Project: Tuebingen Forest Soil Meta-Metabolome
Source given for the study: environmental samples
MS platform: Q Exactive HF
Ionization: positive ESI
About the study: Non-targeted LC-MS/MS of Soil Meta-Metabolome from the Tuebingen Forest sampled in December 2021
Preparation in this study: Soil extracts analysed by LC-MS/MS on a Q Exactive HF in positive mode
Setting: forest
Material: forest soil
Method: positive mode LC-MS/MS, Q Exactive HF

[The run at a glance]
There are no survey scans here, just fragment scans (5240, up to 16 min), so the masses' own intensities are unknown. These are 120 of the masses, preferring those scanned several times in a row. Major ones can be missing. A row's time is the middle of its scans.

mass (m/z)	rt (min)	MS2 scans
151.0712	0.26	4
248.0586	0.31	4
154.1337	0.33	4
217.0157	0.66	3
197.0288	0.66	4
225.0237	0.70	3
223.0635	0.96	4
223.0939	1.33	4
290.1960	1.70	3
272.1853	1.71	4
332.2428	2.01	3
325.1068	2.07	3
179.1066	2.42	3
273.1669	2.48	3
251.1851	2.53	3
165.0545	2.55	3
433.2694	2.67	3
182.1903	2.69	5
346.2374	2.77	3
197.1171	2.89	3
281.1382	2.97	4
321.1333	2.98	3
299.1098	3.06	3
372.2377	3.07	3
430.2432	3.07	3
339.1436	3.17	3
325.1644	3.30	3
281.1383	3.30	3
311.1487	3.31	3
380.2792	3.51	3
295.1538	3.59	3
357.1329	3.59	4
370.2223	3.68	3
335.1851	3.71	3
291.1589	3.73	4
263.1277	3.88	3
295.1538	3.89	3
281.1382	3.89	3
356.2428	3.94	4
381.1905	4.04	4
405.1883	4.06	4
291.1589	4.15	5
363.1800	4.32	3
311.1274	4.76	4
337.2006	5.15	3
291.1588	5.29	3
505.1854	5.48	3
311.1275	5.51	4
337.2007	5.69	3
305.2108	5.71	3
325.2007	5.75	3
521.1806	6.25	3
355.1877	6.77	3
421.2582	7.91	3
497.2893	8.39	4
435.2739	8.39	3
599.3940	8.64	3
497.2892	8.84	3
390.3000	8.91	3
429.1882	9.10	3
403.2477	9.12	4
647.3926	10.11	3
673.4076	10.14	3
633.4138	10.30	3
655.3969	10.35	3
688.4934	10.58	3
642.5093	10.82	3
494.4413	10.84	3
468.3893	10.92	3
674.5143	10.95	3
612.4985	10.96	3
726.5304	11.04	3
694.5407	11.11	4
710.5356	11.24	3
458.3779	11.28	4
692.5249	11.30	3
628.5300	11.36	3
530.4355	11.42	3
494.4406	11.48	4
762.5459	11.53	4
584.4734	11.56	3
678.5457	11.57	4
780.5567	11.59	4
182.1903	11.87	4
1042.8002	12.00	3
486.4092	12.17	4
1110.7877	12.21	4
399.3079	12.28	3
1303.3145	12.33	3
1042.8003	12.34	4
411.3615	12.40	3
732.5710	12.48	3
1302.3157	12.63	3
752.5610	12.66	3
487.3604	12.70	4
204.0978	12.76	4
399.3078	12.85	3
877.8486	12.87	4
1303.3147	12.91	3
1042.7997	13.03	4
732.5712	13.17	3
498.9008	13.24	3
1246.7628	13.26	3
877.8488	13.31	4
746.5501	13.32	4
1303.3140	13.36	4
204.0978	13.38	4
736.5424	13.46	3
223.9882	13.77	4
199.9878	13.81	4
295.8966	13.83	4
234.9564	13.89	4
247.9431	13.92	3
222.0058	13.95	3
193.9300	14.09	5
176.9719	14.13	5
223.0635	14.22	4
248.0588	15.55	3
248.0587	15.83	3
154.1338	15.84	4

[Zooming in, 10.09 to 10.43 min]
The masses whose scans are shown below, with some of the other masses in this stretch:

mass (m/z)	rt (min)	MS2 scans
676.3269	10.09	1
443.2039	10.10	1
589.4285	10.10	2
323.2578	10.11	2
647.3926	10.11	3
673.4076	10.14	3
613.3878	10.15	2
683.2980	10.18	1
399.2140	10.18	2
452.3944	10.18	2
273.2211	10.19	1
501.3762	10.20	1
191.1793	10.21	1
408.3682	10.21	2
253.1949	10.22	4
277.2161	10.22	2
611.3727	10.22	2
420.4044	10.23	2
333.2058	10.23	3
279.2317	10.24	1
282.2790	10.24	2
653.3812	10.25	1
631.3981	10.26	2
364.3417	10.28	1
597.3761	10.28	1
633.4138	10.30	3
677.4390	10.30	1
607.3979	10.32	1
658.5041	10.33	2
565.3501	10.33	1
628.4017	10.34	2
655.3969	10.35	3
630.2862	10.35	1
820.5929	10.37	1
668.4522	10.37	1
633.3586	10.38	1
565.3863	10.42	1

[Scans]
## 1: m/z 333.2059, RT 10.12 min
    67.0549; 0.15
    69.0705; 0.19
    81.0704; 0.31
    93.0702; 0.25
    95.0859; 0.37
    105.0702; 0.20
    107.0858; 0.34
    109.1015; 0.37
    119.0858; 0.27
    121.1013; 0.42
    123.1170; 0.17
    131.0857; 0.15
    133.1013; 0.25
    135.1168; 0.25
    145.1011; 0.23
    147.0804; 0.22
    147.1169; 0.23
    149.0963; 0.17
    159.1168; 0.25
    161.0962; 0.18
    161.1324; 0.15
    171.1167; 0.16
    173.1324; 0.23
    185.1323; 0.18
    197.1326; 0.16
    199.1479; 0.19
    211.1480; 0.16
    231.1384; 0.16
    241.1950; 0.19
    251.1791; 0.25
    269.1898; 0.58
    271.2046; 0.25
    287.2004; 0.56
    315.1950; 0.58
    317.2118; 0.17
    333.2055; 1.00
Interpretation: The ion is C20H29O4+. (p = 1.00).
Annotated peaks: 67.0549 C5H7+ | 69.0705 C5H9+ | 81.0704 C6H9+ | 93.0702 C7H9+ | 95.0859 C7H11+ | 105.0702 C8H9+ | 107.0858 C8H11+ | 109.1015 C8H13+ | 119.0858 C9H11+ | 123.1170 C9H15+ | 161.0962 C11H13O+ (loss of C9H16O3) | 161.1324 C12H17+ (loss of C8H12O4) | 185.1323 C14H17+ (loss of C6H12O4) | 197.1326 C15H17+ (loss of C5H12O4) | 199.1479 C15H19+ (loss of C5H10O4) | 211.1480 C16H19+ (loss of C4H10O4) | 231.1384 C15H19O2+ (loss of C5H10O2) | 241.1950 C18H25+ (loss of C2H4O4) | 251.1791 C19H23+ | 269.1898 C19H25O+ (loss of CH2O2 + H2O) | 287.2004 C19H27O2+ (loss of CH2O2) | 315.1950 C20H27O3+ (loss of H2O) | 333.2055 C20H29O4+ precursor

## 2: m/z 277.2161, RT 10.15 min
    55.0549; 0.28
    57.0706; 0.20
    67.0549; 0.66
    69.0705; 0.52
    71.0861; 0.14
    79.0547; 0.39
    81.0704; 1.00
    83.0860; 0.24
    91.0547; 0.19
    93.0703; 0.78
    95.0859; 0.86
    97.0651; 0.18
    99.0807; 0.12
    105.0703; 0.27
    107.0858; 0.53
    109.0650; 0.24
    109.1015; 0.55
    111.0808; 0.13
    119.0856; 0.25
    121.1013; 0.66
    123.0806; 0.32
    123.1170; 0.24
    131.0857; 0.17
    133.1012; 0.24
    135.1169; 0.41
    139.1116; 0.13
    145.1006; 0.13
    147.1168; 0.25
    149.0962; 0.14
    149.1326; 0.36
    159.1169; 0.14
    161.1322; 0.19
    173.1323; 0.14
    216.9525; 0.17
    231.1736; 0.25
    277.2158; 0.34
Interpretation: The ion is C18H29O2+. (p = 1.00).
Annotated peaks: 55.0549 C4H7+ | 57.0706 C4H9+ | 67.0549 C5H7+ | 69.0705 C5H9+ | 71.0861 C5H11+ | 79.0547 C6H7+ (loss of C12H22O2) | 81.0704 C6H9+ (loss of C12H20O2) | 83.0860 C6H11+ (loss of C12H18O2) | 91.0547 C7H7+ (loss of C11H22O2) | 93.0703 C7H9+ (loss of C11H20O2) | 95.0859 C7H11+ (loss of C11H18O2) | 97.0651 C6H9O+ (loss of C12H20O) | 99.0807 C6H11O+ (loss of C12H18O) | 105.0703 C8H9+ (loss of C10H20O2) | 107.0858 C8H11+ (loss of C10H18O2) | 109.0650 C7H9O+ (loss of C11H20O) | 109.1015 C8H13+ (loss of C10H16O2) | 111.0808 C7H11O+ (loss of C11H18O) | 119.0856 C9H11+ (loss of C9H18O2) | 123.0806 C8H11O+ (loss of C10H18O) | 123.1170 C9H15+ (loss of C9H14O2) | 139.1116 C9H15O+ (loss of C9H14O) | 149.1326 C11H17+ (loss of C7H12O2) | 161.1322 C12H17+ (loss of C6H12O2) | 231.1736 C16H23O+ (loss of C2H6O) | 277.2158 C18H29O2+ precursor

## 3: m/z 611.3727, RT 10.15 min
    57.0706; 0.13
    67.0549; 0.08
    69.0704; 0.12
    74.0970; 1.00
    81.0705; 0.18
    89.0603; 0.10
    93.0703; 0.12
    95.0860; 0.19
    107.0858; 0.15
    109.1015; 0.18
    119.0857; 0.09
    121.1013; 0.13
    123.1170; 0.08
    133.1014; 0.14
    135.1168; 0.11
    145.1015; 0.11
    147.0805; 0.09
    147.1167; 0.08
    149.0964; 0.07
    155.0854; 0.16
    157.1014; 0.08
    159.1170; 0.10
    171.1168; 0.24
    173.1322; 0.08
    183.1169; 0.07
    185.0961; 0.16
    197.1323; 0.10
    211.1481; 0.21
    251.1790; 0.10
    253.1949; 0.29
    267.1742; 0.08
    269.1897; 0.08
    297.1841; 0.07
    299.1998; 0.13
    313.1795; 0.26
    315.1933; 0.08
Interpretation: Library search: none. No formula scored well. By mass alone: 155.0854 C12H11+, 123.1170 C9H15+, 119.0857 C9H11+, 109.1015 C8H13+, 107.0858 C8H11+, 95.0860 C7H11+, 93.0703 C7H9+, 69.0704 C5H9+.

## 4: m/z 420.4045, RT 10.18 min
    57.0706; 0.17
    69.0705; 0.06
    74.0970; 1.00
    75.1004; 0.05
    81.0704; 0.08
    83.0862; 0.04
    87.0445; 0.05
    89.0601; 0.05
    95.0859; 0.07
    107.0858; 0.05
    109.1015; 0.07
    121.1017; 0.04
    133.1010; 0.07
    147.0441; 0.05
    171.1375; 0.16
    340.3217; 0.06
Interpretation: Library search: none. No formula scored well. By mass alone: 109.1015 C8H13+, 107.0858 C8H11+, 95.0859 C7H11+, 89.0601 C4H9O2+, 87.0445 C4H7O2+, 81.0704 C6H9+.

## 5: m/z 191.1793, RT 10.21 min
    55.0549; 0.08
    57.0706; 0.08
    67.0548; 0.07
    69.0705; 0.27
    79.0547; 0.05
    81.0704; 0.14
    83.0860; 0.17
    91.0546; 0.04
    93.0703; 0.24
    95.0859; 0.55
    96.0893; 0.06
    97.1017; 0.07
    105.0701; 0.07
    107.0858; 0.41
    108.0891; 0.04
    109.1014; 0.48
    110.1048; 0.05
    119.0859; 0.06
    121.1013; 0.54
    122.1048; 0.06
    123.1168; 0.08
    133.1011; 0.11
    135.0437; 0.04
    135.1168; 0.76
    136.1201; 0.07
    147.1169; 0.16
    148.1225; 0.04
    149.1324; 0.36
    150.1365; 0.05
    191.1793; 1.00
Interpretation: The ion is C14H23+. (p = 1.00).
Annotated peaks: 55.0549 C4H7+ (loss of C10H16) | 57.0706 C4H9+ (loss of C10H14) | 67.0548 C5H7+ (loss of C9H16) | 69.0705 C5H9+ (loss of C9H14) | 79.0547 C6H7+ (loss of C8H16) | 81.0704 C6H9+ (loss of C8H14) | 83.0860 C6H11+ (loss of C8H12) | 91.0546 C7H7+ (loss of C7H16) | 93.0703 C7H9+ (loss of C7H14) | 95.0859 C7H11+ (loss of C7H12) | 97.1017 C7H13+ (loss of C7H10) | 105.0701 C8H9+ (loss of C6H14) | 107.0858 C8H11+ (loss of C6H12) | 109.1014 C8H13+ (loss of C6H10) | 119.0859 C9H11+ (loss of C5H12) | 123.1168 C9H15+ (loss of C5H8) | 149.1324 C11H17+ (loss of C3H6) | 191.1793 C14H23+ precursor

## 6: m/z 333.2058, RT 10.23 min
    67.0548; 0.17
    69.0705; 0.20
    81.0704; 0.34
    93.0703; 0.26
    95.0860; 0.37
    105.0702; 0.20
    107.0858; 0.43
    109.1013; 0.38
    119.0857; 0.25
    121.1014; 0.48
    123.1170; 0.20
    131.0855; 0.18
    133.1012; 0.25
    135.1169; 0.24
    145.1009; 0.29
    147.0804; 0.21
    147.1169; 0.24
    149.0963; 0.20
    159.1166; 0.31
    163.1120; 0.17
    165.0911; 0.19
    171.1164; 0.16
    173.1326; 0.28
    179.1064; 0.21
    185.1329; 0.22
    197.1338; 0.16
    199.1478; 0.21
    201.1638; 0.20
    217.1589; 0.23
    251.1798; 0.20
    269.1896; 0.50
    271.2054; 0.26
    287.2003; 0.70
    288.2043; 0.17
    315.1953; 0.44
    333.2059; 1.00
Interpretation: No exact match. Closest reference: 7-hydroxy-1,4a-dimethyl-9-oxo-7-propan-2-yl-2,3,4,4b,5,6,10,10a-octahydrophenanthrene-1-carboxylic acid, CC(C)C1(O)C=C2C(=O)CC3C(C)(C(=O)O)CCCC3(C)C2CC1 ([M+H]+ 335.2217), shifted by -2.0157 (-H2). 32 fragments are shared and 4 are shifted. So [M+H]+ of C20H28O4. The scaffold is a hypothesis.
Annotated peaks: 67.0548 C5H7+ | 69.0705 C5H9+ | 81.0704 C6H9+ | 93.0703 C7H9+ | 95.0860 C7H11+ | 105.0702 C8H9+ | 107.0858 C8H11+ | 109.1013 C8H13+ | 119.0857 C9H11+ | 123.1170 C9H15+ | 163.1120 C11H15O+ (loss of C9H14O3) | 185.1329 C14H17+ (loss of C6H12O4) | 199.1478 C15H19+ (loss of C5H10O4) | 201.1638 C15H21+ (loss of C5H8O4) | 251.1798 C19H23+ | 269.1896 C19H25O+ (loss of CH2O2 + H2O) | 271.2054 C19H27O+ (loss of CH2O3) | 333.2059 C20H29O4+ precursor

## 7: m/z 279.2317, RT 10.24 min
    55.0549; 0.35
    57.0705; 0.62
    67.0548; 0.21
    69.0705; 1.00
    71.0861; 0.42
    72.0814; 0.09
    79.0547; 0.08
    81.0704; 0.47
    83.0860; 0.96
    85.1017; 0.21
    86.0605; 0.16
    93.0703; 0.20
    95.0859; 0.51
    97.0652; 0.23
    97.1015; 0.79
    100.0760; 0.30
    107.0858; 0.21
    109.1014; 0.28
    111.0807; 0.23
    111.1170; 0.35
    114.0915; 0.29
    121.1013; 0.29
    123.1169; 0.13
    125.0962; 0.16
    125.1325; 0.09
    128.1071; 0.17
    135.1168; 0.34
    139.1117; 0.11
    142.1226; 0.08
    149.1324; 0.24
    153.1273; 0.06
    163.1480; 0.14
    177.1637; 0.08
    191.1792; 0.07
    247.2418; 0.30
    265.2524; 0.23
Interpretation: The ion is C18H31O2+. (p = 0.99).
Annotated peaks: 55.0549 C4H7+ | 57.0705 C4H9+ | 67.0548 C5H7+ | 69.0705 C5H9+ | 71.0861 C5H11+ | 79.0547 C6H7+ | 81.0704 C6H9+ (loss of C12H22O2) | 83.0860 C6H11+ (loss of C12H20O2) | 85.1017 C6H13+ (loss of C12H18O2) | 93.0703 C7H9+ (loss of C11H22O2) | 95.0859 C7H11+ (loss of C11H20O2) | 97.0652 C6H9O+ (loss of C12H22O) | 97.1015 C7H13+ (loss of C11H18O2) | 107.0858 C8H11+ (loss of C10H20O2) | 109.1014 C8H13+ (loss of C10H18O2) | 111.0807 C7H11O+ (loss of C11H20O) | 111.1170 C8H15+ (loss of C10H16O2) | 123.1169 C9H15+ (loss of C9H16O2) | 125.0962 C8H13O+ (loss of C10H18O) | 125.1325 C9H17+ (loss of C9H14O2) | 139.1117 C9H15O+ (loss of C9H16O) | 149.1324 C11H17+ (loss of C7H14O2) | 153.1273 C10H17O+ (loss of C8H14O) | 163.1480 C12H19+ (loss of C6H12O2) | 177.1637 C13H21+ (loss of C5H10O2) | 191.1792 C14H23+ (loss of C4H8O2)

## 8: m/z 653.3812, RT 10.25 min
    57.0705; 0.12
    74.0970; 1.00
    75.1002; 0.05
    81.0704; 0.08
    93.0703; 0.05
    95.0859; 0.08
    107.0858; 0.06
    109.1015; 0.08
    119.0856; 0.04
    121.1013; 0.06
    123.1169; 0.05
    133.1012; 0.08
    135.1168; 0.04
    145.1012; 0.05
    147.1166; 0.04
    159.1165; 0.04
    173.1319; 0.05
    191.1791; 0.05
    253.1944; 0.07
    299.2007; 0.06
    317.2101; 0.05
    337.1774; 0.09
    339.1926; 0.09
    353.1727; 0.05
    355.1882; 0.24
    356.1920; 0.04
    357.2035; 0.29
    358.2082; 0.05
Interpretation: Tentative composition C40H54NaO6+. Another ion of the same compound would help confirm this. Some main peaks are unassigned, so the spectrum may be mixed.

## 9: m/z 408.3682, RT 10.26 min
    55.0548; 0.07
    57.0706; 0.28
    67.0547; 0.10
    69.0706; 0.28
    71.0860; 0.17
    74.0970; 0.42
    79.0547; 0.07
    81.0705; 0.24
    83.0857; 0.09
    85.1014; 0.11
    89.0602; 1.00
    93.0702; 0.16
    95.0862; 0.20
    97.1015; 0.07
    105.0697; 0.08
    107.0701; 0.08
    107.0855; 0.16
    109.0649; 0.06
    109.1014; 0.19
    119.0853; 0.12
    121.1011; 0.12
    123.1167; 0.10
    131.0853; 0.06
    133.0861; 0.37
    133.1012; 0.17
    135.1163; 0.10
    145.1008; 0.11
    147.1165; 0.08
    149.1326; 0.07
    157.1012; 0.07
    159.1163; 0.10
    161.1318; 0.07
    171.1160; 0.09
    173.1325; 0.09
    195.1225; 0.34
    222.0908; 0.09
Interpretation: The ion is C22H50NO5+. This scan alone may not settle the call. (p = 0.95).
Annotated peaks: 55.0548 C4H7+ | 57.0706 C4H9+ | 67.0547 C5H7+ | 69.0706 C5H9+ | 71.0860 C5H11+ | 79.0547 C6H7+ | 81.0705 C6H9+ | 83.0857 C6H11+ | 85.1014 C6H13+ | 93.0702 C7H9+ | 95.0862 C7H11+ | 97.1015 C7H13+ | 105.0697 C8H9+ | 107.0701 C4H11O3+ | 107.0855 C8H11+ | 109.0649 C7H9O+ | 109.1014 C8H13+ | 119.0853 C9H11+ | 123.1167 C9H15+ | 149.1326 C11H17+ | 161.1318 C12H17+ | 195.1225 C8H19O5+

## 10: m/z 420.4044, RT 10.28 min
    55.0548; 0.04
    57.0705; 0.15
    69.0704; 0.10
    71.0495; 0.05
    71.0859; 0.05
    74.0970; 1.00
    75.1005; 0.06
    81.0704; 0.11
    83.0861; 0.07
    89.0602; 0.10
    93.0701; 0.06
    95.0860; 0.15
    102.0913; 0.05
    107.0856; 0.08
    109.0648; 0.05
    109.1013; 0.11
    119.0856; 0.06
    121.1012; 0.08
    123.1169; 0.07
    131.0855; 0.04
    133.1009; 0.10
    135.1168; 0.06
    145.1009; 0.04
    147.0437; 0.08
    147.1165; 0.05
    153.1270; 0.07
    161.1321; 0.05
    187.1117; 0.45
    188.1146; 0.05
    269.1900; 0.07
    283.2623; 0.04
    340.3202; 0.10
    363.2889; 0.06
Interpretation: Tentative composition C24H54NO4+. This spectrum alone may not be enough to confirm it. (p = 0.55).
Annotated peaks: 55.0548 C4H7+ | 57.0705 C4H9+ | 69.0704 C5H9+ | 71.0495 C4H7O+ | 71.0859 C5H11+ | 81.0704 C6H9+ | 83.0861 C6H11+ | 93.0701 C7H9+ | 95.0860 C7H11+ | 107.0856 C8H11+ | 109.0648 C7H9O+ | 109.1013 C8H13+ | 119.0856 C9H11+ | 123.1169 C9H15+ | 153.1270 C10H17O+ | 161.1321 C12H17+

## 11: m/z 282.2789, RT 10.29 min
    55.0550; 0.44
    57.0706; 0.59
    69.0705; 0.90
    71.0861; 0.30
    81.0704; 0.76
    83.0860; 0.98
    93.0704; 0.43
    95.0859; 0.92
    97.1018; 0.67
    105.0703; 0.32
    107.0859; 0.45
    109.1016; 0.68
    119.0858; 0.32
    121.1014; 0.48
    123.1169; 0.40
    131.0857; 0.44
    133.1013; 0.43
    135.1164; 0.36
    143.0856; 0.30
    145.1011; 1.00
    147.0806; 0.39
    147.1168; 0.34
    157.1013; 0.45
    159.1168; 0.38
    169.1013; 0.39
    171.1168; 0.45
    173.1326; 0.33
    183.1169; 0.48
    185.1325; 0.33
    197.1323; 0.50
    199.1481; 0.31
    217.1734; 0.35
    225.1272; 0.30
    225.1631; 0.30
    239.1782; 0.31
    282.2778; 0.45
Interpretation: The ion is C18H36NO+. (p = 0.90).
Annotated peaks: 55.0550 C4H7+ | 57.0706 C4H9+ | 69.0705 C5H9+ | 71.0861 C5H11+ | 81.0704 C6H9+ | 83.0860 C6H11+ (loss of C12H25NO) | 93.0704 C7H9+ | 95.0859 C7H11+ (loss of C11H25NO) | 97.1018 C7H13+ (loss of C11H23NO) | 105.0703 C8H9+ | 107.0859 C8H11+ | 109.1016 C8H13+ (loss of C10H23NO) | 119.0858 C9H11+ | 123.1169 C9H15+ (loss of C9H21NO) | 282.2778 C18H36NO+ precursor

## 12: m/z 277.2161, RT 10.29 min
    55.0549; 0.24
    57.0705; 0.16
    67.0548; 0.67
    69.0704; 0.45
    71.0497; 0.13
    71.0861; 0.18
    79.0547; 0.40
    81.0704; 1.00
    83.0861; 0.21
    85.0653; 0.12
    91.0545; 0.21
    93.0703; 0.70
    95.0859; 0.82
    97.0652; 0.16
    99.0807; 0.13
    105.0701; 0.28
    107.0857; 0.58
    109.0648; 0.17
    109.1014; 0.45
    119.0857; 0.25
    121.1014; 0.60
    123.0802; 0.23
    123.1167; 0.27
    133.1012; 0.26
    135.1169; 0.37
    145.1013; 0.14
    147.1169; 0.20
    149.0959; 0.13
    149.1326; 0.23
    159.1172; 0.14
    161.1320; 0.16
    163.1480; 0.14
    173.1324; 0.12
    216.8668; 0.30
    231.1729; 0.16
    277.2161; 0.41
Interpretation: The ion is C18H29O2+. (p = 1.00).
Annotated peaks: 55.0549 C4H7+ | 57.0705 C4H9+ | 67.0548 C5H7+ | 69.0704 C5H9+ | 71.0497 C4H7O+ | 71.0861 C5H11+ | 79.0547 C6H7+ (loss of C12H22O2) | 81.0704 C6H9+ (loss of C12H20O2) | 83.0861 C6H11+ (loss of C12H18O2) | 85.0653 C5H9O+ (loss of C13H20O) | 91.0545 C7H7+ (loss of C11H22O2) | 93.0703 C7H9+ (loss of C11H20O2) | 95.0859 C7H11+ (loss of C11H18O2) | 97.0652 C6H9O+ (loss of C12H20O) | 99.0807 C6H11O+ (loss of C12H18O) | 105.0701 C8H9+ (loss of C10H20O2) | 107.0857 C8H11+ (loss of C10H18O2) | 109.0648 C7H9O+ (loss of C11H20O) | 109.1014 C8H13+ (loss of C10H16O2) | 119.0857 C9H11+ (loss of C9H18O2) | 123.0802 C8H11O+ (loss of C10H18O) | 123.1167 C9H15+ (loss of C9H14O2) | 149.1326 C11H17+ (loss of C7H12O2) | 161.1320 C12H17+ (loss of C6H12O2) | 163.1480 C12H19+ (loss of C6H10O2) | 277.2161 C18H29O2+ precursor

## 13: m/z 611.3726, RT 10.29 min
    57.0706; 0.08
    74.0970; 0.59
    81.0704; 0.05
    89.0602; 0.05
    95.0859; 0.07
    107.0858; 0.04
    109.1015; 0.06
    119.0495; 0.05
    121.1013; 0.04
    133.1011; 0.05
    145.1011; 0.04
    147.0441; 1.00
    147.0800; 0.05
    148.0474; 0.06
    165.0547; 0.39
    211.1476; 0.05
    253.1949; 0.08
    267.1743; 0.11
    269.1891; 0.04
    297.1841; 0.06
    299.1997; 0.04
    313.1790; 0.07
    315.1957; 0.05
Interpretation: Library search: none. No formula scored well. By mass alone: 109.1015 C8H13+, 95.0859 C7H11+, 89.0602 C4H9O2+, 81.0704 C6H9+.

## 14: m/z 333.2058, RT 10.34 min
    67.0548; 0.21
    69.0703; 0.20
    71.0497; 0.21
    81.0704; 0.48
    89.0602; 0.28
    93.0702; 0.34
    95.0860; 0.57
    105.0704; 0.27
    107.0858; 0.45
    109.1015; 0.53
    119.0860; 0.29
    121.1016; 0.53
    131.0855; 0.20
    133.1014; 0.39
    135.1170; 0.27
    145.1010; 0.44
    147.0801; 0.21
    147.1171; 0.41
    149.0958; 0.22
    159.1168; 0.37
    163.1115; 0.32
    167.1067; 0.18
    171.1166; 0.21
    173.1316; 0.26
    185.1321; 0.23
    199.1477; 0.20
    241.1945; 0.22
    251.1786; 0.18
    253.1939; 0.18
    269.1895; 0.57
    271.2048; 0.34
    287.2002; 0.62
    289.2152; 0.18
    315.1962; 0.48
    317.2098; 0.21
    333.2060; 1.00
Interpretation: The ion is C20H29O4+. (p = 1.00).
Annotated peaks: 67.0548 C5H7+ | 69.0703 C5H9+ | 71.0497 C4H7O+ | 81.0704 C6H9+ | 93.0702 C7H9+ | 95.0860 C7H11+ | 105.0704 C8H9+ | 107.0858 C8H11+ | 109.1015 C8H13+ | 119.0860 C9H11+ | 163.1115 C11H15O+ (loss of C9H14O3) | 167.1067 C10H15O2+ (loss of C10H14O2) | 185.1321 C14H17+ (loss of C6H12O4) | 199.1477 C15H19+ (loss of C5H10O4) | 241.1945 C18H25+ (loss of C2H4O4) | 269.1895 C19H25O+ (loss of CH2O2 + H2O) | 287.2002 C19H27O2+ (loss of CH2O2) | 315.1962 C20H27O3+ (loss of H2O) | 333.2060 C20H29O4+ precursor

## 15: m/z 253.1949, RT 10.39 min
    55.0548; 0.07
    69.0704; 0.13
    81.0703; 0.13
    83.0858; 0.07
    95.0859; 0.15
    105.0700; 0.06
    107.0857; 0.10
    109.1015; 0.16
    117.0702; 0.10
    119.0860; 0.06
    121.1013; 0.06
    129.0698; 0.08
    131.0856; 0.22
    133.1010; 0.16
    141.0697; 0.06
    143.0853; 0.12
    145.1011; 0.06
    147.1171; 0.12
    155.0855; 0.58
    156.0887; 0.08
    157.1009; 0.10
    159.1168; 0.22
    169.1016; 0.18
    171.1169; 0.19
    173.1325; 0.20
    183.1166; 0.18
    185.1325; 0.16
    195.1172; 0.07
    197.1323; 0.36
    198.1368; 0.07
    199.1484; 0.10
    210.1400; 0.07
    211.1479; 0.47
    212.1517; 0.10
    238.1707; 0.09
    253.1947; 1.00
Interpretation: The ion is C19H25+. (p = 1.00).
Annotated peaks: 55.0548 C4H7+ (loss of C15H18) | 69.0704 C5H9+ (loss of C14H16) | 81.0703 C6H9+ (loss of C13H16) | 83.0858 C6H11+ (loss of C13H14) | 95.0859 C7H11+ (loss of C12H14) | 105.0700 C8H9+ (loss of C11H16) | 107.0857 C8H11+ (loss of C11H14) | 109.1015 C8H13+ (loss of C11H12) | 117.0702 C9H9+ (loss of C10H16) | 119.0860 C9H11+ (loss of C10H14) | 129.0698 C10H9+ (loss of C9H16) | 141.0697 C11H9+ (loss of C8H16) | 143.0853 C11H11+ (loss of C8H14) | 155.0855 C12H11+ (loss of C7H14) | 169.1016 C13H13+ (loss of C6H12) | 183.1166 C14H15+ (loss of C5H10) | 185.1325 C14H17+ (loss of C5H8) | 195.1172 C15H15+ (loss of C4H10) | 197.1323 C15H17+ (loss of C4H8) | 199.1484 C15H19+ (loss of C4H6) | 210.1400 C16H18+• | 211.1479 C16H19+ (loss of C3H6) | 253.1947 C19H25+ precursor

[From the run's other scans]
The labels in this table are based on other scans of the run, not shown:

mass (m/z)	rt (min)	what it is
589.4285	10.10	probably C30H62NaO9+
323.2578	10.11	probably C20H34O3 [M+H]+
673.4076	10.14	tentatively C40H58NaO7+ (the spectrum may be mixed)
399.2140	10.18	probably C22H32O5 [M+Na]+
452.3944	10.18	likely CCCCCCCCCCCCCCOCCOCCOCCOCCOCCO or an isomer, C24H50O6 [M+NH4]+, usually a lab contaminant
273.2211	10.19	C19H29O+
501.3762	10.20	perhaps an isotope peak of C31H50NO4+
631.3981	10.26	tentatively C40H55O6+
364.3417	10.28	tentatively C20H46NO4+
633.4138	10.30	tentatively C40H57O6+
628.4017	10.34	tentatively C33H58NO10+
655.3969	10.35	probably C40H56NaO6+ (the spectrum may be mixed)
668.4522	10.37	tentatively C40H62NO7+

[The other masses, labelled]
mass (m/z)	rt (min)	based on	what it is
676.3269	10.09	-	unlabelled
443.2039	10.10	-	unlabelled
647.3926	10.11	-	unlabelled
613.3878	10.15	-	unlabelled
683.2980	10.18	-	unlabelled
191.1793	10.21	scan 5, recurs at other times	C14H23+ (perhaps background, or a peak's tail)
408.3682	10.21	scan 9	probably C22H50NO5+
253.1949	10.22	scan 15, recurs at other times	C19H25+ (perhaps background, or a peak's tail)
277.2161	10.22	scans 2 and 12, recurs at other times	C18H29O2+ (perhaps background, or a peak's tail)
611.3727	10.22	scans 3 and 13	unlabelled
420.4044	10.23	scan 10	tentatively C24H54NO4+
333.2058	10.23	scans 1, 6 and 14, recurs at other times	probably C20H28O4 [M+H]+ (perhaps background, or a peak's tail)
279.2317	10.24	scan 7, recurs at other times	C18H31O2+ (perhaps background, or a peak's tail)
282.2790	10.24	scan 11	C18H36NO+
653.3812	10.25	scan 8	tentatively C40H54NaO6+ (the spectrum may be mixed)
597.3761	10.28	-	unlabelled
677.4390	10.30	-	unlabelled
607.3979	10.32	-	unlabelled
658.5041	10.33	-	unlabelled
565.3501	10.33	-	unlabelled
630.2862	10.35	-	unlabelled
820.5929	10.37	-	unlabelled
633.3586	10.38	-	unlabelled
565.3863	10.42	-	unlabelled